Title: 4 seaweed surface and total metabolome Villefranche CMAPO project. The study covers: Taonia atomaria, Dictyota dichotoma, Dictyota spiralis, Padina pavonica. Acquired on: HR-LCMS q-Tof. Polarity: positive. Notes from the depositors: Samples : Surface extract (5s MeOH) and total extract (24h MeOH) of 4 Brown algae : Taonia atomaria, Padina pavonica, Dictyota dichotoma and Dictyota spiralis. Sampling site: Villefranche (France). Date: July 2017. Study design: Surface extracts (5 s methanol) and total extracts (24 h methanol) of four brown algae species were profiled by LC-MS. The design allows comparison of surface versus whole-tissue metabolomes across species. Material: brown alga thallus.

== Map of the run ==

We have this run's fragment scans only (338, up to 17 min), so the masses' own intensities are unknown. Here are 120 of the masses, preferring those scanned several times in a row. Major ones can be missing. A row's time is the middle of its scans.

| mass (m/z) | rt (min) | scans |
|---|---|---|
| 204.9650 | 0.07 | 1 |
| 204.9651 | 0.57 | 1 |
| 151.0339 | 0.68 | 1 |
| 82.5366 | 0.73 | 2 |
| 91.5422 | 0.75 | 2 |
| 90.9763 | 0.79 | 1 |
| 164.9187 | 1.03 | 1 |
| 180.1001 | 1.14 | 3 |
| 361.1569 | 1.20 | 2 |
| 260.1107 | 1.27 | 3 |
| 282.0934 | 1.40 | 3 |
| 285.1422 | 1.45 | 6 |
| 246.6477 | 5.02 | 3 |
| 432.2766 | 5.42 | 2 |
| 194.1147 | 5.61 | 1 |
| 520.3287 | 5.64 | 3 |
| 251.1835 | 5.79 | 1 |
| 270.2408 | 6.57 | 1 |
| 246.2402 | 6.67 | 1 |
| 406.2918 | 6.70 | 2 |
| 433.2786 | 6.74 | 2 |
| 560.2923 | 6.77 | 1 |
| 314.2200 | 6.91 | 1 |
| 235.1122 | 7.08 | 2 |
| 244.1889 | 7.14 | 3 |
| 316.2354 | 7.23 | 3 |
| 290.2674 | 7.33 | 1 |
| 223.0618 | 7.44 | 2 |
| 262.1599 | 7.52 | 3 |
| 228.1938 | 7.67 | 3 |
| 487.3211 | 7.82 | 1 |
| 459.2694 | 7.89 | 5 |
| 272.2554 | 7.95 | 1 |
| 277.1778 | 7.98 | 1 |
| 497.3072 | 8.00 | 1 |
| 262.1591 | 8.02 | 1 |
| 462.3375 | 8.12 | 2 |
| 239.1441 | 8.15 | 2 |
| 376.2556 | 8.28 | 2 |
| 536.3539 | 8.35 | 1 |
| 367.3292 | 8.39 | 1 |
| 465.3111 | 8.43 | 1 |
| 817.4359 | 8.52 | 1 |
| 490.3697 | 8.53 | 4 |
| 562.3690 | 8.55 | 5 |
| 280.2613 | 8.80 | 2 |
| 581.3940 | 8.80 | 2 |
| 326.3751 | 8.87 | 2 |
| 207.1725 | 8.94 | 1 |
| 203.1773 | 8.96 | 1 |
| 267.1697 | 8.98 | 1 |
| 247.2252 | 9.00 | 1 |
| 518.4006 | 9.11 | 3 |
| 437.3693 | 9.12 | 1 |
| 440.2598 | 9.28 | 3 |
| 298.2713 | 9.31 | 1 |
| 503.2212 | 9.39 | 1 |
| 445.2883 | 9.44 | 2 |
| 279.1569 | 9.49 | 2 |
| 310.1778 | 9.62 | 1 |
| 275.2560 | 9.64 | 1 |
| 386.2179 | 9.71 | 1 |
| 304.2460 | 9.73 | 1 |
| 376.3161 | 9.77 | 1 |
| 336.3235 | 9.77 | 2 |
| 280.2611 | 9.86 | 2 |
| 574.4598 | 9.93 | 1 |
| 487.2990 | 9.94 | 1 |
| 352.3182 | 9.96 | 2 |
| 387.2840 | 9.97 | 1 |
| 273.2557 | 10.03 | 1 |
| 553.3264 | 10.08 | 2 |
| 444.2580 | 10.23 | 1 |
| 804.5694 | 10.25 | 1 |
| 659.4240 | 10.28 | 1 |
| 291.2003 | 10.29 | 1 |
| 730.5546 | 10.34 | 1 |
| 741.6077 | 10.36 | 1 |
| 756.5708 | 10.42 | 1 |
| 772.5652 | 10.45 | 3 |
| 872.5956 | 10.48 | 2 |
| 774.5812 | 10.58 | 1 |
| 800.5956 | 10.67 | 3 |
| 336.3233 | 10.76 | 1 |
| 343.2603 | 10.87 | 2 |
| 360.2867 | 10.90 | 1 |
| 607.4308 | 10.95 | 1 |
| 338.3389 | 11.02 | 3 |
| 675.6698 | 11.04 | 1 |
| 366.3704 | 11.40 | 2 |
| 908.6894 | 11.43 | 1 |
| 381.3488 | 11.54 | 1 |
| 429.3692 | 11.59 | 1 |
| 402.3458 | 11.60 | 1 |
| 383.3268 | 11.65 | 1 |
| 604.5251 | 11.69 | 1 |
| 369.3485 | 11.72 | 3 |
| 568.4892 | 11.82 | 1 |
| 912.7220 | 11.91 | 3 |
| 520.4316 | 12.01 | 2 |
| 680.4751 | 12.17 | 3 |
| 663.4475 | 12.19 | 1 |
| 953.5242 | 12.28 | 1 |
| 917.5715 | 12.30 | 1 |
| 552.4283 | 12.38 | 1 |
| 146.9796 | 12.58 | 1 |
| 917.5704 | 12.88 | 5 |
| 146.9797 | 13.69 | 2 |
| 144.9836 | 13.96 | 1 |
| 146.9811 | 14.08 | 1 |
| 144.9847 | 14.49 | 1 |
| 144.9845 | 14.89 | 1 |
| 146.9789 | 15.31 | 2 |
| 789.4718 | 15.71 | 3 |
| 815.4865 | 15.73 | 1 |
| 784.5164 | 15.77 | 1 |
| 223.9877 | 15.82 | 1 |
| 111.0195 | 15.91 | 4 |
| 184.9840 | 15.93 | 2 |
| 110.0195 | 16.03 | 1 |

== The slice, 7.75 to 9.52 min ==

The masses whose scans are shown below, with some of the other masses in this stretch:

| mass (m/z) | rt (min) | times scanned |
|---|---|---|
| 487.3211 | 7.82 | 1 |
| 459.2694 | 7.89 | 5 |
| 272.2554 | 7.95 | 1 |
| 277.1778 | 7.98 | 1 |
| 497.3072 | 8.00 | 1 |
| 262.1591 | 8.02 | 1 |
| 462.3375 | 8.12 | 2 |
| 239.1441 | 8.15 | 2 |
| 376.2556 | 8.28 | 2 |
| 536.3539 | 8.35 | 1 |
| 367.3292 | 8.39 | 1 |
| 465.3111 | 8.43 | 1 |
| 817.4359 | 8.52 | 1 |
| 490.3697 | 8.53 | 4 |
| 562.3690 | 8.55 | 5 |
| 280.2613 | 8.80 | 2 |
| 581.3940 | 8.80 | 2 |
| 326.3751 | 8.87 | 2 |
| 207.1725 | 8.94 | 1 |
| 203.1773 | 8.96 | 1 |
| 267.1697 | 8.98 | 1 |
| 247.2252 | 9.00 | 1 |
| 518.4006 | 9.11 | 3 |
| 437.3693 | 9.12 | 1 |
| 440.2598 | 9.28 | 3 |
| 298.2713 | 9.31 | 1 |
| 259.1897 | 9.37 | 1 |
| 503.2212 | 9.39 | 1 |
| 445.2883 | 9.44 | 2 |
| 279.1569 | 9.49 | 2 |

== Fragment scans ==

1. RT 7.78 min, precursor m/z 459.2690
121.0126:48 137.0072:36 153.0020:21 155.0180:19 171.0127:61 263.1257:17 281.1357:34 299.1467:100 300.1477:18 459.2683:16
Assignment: Formula: undetermined. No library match.

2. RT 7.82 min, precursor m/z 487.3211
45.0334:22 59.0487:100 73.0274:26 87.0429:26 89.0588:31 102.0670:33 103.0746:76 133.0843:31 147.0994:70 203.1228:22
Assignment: Small ions: 89.0588 C4H9O2+, 87.0429 C4H7O2+, 73.0274 C3H5O2+, 59.0487 C3H7O+, 45.0334 C2H5O+. Often a marker: 89.0588 (polyethylene glycol unit); isomers are possible. Formula: undetermined. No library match.

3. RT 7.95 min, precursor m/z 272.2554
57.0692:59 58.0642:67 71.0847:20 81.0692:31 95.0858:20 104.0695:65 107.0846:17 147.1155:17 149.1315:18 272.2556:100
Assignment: Tentative composition C16H34NO2+.
Fragment ions: 272.2556 precursor | 149.1315 C11H17+ | 147.1155 C11H15+ | 107.0846 C8H11+ | 104.0695 C4H10NO2+ | 95.0858 C7H11+ | 81.0692 C6H9+ | 71.0847 C5H11+ | 58.0642 C3H8N+ | 57.0692 C4H9+

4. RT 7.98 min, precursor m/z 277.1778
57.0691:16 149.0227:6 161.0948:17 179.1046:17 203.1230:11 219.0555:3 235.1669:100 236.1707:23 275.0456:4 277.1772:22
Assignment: The ion is C17H25O3+.
Ranked candidates for C17H24O3 [M+H]+: CC(=O)OC=C1C=C(C(C)(C)C)C(=O)C(C(C)(C)C)=C1: 0.26 | (3,6-ditert-butyl-2-formylphenyl) acetate, CC(=O)Oc1c(C(C)(C)C)ccc(C(C)(C)C)c1C=O: 0.03 | other: 0.71
Fragment ions: 277.1772 precursor | 235.1669 C15H23O2+ | 179.1046 C11H15O2+ | 161.0948 C11H13O+ | 149.0227 C8H5O3+ | 57.0691 C4H9+

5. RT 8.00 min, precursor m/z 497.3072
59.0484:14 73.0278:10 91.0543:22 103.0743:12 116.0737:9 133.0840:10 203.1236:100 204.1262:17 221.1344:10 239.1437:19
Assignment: Small ions: 91.0543 C7H7+, 73.0278 C3H5O2+, 59.0484 C3H7O+. Often a marker: 91.0543 (benzyl or tropylium); isomers are possible. Formula: undetermined. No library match.

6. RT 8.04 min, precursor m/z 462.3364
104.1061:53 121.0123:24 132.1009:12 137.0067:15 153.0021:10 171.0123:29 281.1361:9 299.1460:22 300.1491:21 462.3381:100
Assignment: [M+H]+ of C24H47NO7; a weak lead is LDGCC 14:0, CCCCCCCCCCCCCC(=O)OCC(O)COC(OCC[N+](C)(C)C)C(=O)[O-] or something close to it. A better scan would help confirm this.
Fragment ions: 462.3381 precursor | 137.0067 C3H5O6+ | 132.1009 C6H14NO2+ | 121.0123 C3H5O5+ | 104.1061 C5H14NO+

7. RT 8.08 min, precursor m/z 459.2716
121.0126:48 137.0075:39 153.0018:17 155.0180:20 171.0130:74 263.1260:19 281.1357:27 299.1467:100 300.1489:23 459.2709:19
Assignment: Formula: undetermined. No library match.

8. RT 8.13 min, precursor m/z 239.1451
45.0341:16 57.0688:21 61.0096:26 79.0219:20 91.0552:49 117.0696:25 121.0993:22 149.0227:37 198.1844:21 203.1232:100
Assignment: Small ions: 57.0688 C4H9+, 45.0341 C2H5O+. Formula: undetermined. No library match.

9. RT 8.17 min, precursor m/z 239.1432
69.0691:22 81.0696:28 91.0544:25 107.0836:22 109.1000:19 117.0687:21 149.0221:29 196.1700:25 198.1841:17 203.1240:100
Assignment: Losses from the precursor: 2 H2O to 203.1240. Small ions: 117.0687 C9H9+, 91.0544 C7H7+, 81.0696 C6H9+, 69.0691 C5H9+. Often a marker: 91.0544 (benzyl or tropylium); isomers are possible. Formula: undetermined. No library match.

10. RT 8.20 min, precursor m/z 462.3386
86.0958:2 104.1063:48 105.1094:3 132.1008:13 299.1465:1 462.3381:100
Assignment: [M+H]+ of C24H47NO7; a weak lead is LDGCC 14:0, CCCCCCCCCCCCCC(=O)OCC(O)COC(OCC[N+](C)(C)C)C(=O)[O-] or something close to it.
Fragment ions: 462.3381 precursor | 132.1008 C6H14NO2+ | 104.1063 C5H14NO+ | 86.0958 C5H12N+

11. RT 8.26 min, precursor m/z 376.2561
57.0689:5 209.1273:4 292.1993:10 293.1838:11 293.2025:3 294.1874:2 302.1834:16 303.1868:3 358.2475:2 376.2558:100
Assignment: Likely CC(C)(C)C(=O)Nc1cc(NC(=O)C(C)(C)C)cc(NC(=O)C(C)(C)C)c1 (C21H33N3O3, [M+H]+). Likely class: Benzene and substituted derivatives.
Ranked candidates for C21H33N3O3 [M+H]+: CC(C)(C)C(=O)Nc1cc(NC(=O)C(C)(C)C)cc(NC(=O)C(C)(C)C)c1: 0.76 | other: 0.24
Fragment ions: 376.2558 precursor | 358.2475 C21H32N3O2+ | 302.1834 C17H24N3O2+ | 293.1838 C16H25N2O3+ | 292.1993 C16H26N3O2+ | 209.1273 C11H17N2O2+ | 57.0689 C4H9+

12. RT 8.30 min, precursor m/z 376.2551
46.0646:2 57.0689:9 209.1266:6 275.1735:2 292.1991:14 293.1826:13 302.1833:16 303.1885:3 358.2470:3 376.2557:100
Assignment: Likely CC(C)(C)C(=O)Nc1cc(NC(=O)C(C)(C)C)cc(NC(=O)C(C)(C)C)c1 (C21H33N3O3, [M+H]+).
Ranked candidates for C21H33N3O3 [M+H]+: CC(C)(C)C(=O)Nc1cc(NC(=O)C(C)(C)C)cc(NC(=O)C(C)(C)C)c1: 0.73 | other: 0.27
Fragment ions: 376.2557 precursor | 358.2470 C21H32N3O2+ | 302.1833 C17H24N3O2+ | 293.1826 C16H25N2O3+ | 292.1991 C16H26N3O2+ | 275.1735 C16H23N2O2+ | 209.1266 C11H17N2O2+ | 57.0689 C4H9+ | 46.0646 C2H8N+

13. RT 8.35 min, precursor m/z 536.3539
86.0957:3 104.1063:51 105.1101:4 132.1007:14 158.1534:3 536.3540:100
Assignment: Formula candidates: C30H50NO7+, score 0.73. If right, neutral C30H49NO7, [M+H]+. If C30H50NO7+: fragment formulas: 158.1534 C9H20NO+, 132.1007 C6H14NO2+, 104.1063 C5H14NO+, 86.0957 C5H12N+. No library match.

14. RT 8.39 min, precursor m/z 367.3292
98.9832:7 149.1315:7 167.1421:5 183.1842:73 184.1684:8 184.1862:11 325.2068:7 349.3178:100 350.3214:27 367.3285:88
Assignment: Tentatively 1,13-diazacyclotetracosane-2,14-dione, O=C1CCCCCCCCCCNC(=O)CCCCCCCCCCN1 (C22H42N2O2, [M+H]+).
Ranked candidates for C22H42N2O2 [M+H]+: 1,13-diazacyclotetracosane-2,14-dione, O=C1CCCCCCCCCCNC(=O)CCCCCCCCCCN1: 0.53 | other: 0.47
Fragment ions: 367.3285 precursor | 349.3178 C22H41N2O+ | 184.1684 C11H22NO+ | 183.1842 C11H23N2+ | 167.1421 C11H19O+ | 149.1315 C11H17+

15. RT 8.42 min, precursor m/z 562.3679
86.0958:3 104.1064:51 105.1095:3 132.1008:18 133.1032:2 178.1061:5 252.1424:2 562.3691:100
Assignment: Likely LDGCC 22:6, CCC=CCC=CCC=CCC=CCC=CCC=CCCC(=O)OCC(O)COC(OCC[N+](C)(C)C)C(=O)[O-] or a close isomer (C32H51NO7, [M+H]+).
Fragment ions: 562.3691 precursor | 178.1061 C7H16NO4+ | 132.1008 C6H14NO2+ | 104.1064 C5H14NO+ | 86.0958 C5H12N+

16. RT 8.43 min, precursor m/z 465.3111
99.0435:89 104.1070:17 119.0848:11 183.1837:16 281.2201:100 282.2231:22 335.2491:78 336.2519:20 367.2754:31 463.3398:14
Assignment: Small ions: 119.0848 C9H11+, 104.1070 C5H14NO+, 99.0435 C5H7O2+. Often a marker: 104.1070 (choline); isomers are possible. Formula: undetermined. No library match.

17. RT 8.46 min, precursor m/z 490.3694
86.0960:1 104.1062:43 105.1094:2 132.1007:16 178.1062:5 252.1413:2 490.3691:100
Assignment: Likely LDGCC 16:0, CCCCCCCCCCCCCCCC(=O)OCC(O)COC(OCC[N+](C)(C)C)C(=O)[O-] or a close isomer (C26H51NO7, [M+H]+).
Fragment ions: 490.3691 precursor | 178.1062 C7H16NO4+ | 132.1007 C6H14NO2+ | 104.1062 C5H14NO+

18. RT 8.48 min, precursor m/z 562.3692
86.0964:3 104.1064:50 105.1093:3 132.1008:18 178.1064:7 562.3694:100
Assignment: [M+H]+ of C32H51NO7; a weak lead is LDGCC 22:6, CCC=CCC=CCC=CCC=CCC=CCC=CCCC(=O)OCC(O)COC(OCC[N+](C)(C)C)C(=O)[O-] or something close to it.
Fragment ions: 562.3694 precursor | 178.1064 C7H16NO4+ | 132.1008 C6H14NO2+ | 104.1064 C5H14NO+ | 86.0964 C5H12N+

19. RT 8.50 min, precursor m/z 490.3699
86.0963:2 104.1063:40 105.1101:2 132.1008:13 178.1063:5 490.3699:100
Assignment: Likely LDGCC 16:0, CCCCCCCCCCCCCCCC(=O)OCC(O)COC(OCC[N+](C)(C)C)C(=O)[O-] or a close isomer (C26H51NO7, [M+H]+).
Fragment ions: 490.3699 precursor | 178.1063 C7H16NO4+ | 132.1008 C6H14NO2+ | 104.1063 C5H14NO+ | 86.0963 C5H12N+

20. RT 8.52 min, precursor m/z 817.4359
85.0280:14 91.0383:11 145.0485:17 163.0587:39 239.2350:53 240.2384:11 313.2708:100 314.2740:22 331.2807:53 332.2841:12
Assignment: Small ions: 91.0383 C3H7O3+, 85.0280 C4H5O2+. Formula: undetermined. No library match.

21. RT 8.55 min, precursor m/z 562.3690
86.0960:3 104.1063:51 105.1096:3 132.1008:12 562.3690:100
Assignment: [M+H]+ of C32H51NO7; a weak lead is LDGCC 22:6, CCC=CCC=CCC=CCC=CCC=CCC=CCCC(=O)OCC(O)COC(OCC[N+](C)(C)C)C(=O)[O-] or something close to it. Likely class: Glycerolipids.
Fragment ions: 562.3690 precursor | 132.1008 C6H14NO2+ | 104.1063 C5H14NO+ | 86.0960 C5H12N+

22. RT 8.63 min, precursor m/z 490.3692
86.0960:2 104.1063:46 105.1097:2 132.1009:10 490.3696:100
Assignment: Likely LDGCC 16:0, CCCCCCCCCCCCCCCC(=O)OCC(O)COC(OCC[N+](C)(C)C)C(=O)[O-] or a close isomer (C26H51NO7, [M+H]+).
Fragment ions: 490.3696 precursor | 132.1009 C6H14NO2+ | 104.1063 C5H14NO+ | 86.0960 C5H12N+

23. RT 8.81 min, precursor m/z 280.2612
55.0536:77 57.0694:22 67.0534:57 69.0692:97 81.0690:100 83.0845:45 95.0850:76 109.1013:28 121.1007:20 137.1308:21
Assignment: Tentatively the lipid FA 18:2 amide (C18H33NO, [M+H]+).
Fragment ions: 137.1308 C10H17+ | 121.1007 C9H13+ | 109.1013 C8H13+ | 95.0850 C7H11+ | 83.0845 C6H11+ | 81.0690 C6H9+ | 69.0692 C5H9+ | 67.0534 C5H7+ | 57.0694 C4H9+ | 55.0536 C4H7+

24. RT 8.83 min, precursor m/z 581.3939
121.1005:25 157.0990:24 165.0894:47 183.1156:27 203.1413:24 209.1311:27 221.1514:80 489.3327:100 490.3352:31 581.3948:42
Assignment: C40H53O3+; most likely C40H52O3 as [M+H]+. No structure assigned. Likely class: Prenol lipids.
Fragment ions: 581.3948 precursor | 489.3327 C33H45O3+ | 221.1514 C14H21O2+ | 209.1311 C16H17+ | 203.1413 C14H19O+ | 183.1156 C14H15+ | 165.0894 C10H13O2+ | 121.1005 C9H13+

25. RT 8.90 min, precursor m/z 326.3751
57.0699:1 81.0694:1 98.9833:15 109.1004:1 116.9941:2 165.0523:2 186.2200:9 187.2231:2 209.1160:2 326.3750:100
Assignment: Tentative composition C22H48N+.

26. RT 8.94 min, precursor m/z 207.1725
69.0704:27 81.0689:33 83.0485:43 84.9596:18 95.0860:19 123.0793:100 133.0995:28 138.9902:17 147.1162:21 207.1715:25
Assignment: The ion is C14H23O+.
Fragment ions: 207.1715 precursor | 147.1162 C11H15+ | 133.0995 C10H13+ | 123.0793 C8H11O+ | 83.0485 C5H7O+ | 81.0689 C6H9+ | 69.0704 C5H9+

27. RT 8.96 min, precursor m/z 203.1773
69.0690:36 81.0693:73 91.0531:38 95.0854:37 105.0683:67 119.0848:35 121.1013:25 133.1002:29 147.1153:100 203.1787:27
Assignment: The ion is C15H23+.
Fragment ions: 203.1787 precursor | 147.1153 C11H15+ | 133.1002 C10H13+ | 121.1013 C9H13+ | 119.0848 C9H11+ | 105.0683 C8H9+ | 95.0854 C7H11+ | 91.0531 C7H7+ | 81.0693 C6H9+ | 69.0690 C5H9+

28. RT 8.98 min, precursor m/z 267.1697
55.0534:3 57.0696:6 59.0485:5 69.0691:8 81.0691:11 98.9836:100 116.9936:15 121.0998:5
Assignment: C12H28O4P+; most likely C12H27O4P as [M+H]+. No structure assigned. Likely class: Organic phosphoric acids and derivatives.
Ranked candidates for C12H27O4P [M+H]+: Tributyl phosphate, CCCCOP(=O)(OCCCC)OCCCC: 0.38 | Triisobutyl phosphate, CC(C)COP(=O)(OCC(C)C)OCC(C)C: 0.06 | other: 0.56
Fragment ions: 121.0998 C9H13+ | 98.9836 H4O4P+ | 81.0691 C6H9+ | 69.0691 C5H9+ | 59.0485 C3H7O+ | 57.0696 C4H9+

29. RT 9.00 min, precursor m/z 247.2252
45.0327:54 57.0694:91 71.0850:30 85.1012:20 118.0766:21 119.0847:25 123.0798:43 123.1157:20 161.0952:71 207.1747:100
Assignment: Small ions: 85.1012 C6H13+, 71.0850 C5H11+, 57.0694 C4H9+, 45.0327 C2H5O+. Formula: undetermined. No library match.

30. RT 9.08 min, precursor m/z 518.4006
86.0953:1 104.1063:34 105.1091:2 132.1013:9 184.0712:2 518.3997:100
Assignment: [M+H]+ of C28H55NO7; a weak lead is LDGCC 18:0, CCCCCCCCCCCCCCCCCC(=O)OCC(O)COC(OCC[N+](C)(C)C)C(=O)[O-] or something close to it.
Fragment ions: 518.3997 precursor | 132.1013 C6H14NO2+ | 104.1063 C5H14NO+ | 86.0953 C5H12N+

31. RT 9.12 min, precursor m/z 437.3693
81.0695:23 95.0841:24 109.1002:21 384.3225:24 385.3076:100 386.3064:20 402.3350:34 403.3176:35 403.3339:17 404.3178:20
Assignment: Losses from the precursor: H2O + NH3 to 402.3350. Small ions: 109.1002 C8H13+, 95.0841 C7H11+, 81.0695 C6H9+. Formula candidates: C26H49N2O3+, score 0.23. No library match.

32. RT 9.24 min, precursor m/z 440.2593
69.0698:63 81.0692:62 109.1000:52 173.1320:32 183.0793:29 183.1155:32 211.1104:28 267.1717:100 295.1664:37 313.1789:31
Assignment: Tentative composition C23H38NO7+. A better scan would help confirm this.
Fragment ions: 313.1789 C20H25O3+ | 295.1664 C20H23O2+ | 211.1104 C15H15O+ | 183.1155 C14H15+ | 183.0793 C13H11O+ | 173.1320 C13H17+ | 109.1000 C8H13+ | 81.0692 C6H9+ | 69.0698 C5H9+

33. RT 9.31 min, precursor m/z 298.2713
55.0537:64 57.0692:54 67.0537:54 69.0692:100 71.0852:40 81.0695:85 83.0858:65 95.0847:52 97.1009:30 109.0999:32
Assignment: The ion is C18H36NO2+.
Fragment ions: 109.0999 C8H13+ | 97.1009 C7H13+ | 95.0847 C7H11+ | 83.0858 C6H11+ | 81.0695 C6H9+ | 71.0852 C5H11+ | 69.0692 C5H9+ | 67.0537 C5H7+ | 57.0692 C4H9+ | 55.0537 C4H7+

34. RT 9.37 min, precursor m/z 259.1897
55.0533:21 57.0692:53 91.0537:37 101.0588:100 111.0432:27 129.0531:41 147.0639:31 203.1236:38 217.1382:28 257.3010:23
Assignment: Small ions: 57.0692 C4H9+, 55.0533 C4H7+. Formula: undetermined. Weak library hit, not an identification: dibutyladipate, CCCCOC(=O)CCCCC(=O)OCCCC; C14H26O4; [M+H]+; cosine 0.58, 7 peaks.

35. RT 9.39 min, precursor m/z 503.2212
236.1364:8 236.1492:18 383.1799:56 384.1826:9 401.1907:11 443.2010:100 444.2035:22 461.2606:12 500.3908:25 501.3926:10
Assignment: Tentative composition C25H36NaO9+.
Fragment ions: 443.2010 C23H32NaO7+ | 401.1907 C21H30NaO6+ | 383.1799 C21H28NaO5+

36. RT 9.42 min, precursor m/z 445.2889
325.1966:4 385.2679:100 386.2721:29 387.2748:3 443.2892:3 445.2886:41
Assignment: C25H42NaO5+; most likely C25H42O5 as [M+Na]+. No structure assigned.
Fragment ions: 445.2886 precursor | 385.2679 C23H38NaO3+ | 325.1966 C16H30NaO5+

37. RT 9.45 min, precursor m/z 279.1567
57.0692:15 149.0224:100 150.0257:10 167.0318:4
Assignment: [M+H]+ of C16H22O4; a weak lead is Dibutyl phthalate, CCCCOC(=O)c1ccccc1C(=O)OCCCC or something close to it. Likely class: Benzene and substituted derivatives.
Fragment ions: 149.0224 C8H5O3+ | 57.0692 C4H9+

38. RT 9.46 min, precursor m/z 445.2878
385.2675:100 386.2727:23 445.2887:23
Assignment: C25H42NaO5+; most likely C25H42O5 as [M+Na]+. No structure assigned.
Fragment ions: 445.2887 precursor | 385.2675 C23H38NaO3+

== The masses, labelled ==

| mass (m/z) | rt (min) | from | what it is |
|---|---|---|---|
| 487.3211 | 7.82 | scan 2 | not assigned |
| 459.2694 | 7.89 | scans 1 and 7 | not assigned |
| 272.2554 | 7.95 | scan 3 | tentatively C16H34NO2+ |
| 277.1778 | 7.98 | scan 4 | C17H25O3+ |
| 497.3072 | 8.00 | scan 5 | not assigned |
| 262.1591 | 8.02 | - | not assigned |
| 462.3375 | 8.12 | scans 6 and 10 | tentatively LDGCC 14:0 or an isomer, C24H47NO7 [M+H]+ |
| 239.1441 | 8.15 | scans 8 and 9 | not assigned |
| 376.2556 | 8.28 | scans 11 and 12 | likely CC(C)(C)C(=O)Nc1cc(NC(=O)C(C)(C)C)cc(NC(=O)C(C)(C)C)c1, C21H33N3O3 [M+H]+, usually a lab contaminant |
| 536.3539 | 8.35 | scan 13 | not assigned |
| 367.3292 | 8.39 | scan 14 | tentatively 1,13-diazacyclotetracosane-2,14-dione, C22H42N2O2 [M+H]+, usually a lab contaminant |
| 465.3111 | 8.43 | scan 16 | not assigned |
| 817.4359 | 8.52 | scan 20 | not assigned |
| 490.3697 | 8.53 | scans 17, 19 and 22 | likely LDGCC 16:0 or an isomer, C26H51NO7 [M+H]+ |
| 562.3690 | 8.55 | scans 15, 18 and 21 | likely LDGCC 22:6 or an isomer, C32H51NO7 [M+H]+ |
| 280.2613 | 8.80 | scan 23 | tentatively FA 18:2 amide, C18H33NO [M+H]+ |
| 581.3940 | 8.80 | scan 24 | probably C40H52O3 [M+H]+ |
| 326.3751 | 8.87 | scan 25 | tentatively C22H48N+ |
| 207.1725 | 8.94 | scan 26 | C14H23O+ |
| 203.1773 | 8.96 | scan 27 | C15H23+ |
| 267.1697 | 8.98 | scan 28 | probably C12H27O4P [M+H]+ |
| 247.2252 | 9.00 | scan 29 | not assigned |
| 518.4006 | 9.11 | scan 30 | tentatively LDGCC 18:0 or an isomer, C28H55NO7 [M+H]+ |
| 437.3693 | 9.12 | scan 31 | not assigned |
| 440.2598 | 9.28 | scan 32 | tentatively C23H38NO7+ |
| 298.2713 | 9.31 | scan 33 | C18H36NO2+ |
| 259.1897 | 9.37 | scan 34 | not assigned |
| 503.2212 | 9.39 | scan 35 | tentatively C25H36NaO9+ |
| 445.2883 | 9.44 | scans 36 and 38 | probably C25H42O5 [M+Na]+ |
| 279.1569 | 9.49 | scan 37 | tentatively Dibutyl phthalate or an isomer, C16H22O4 [M+H]+, usually a lab contaminant |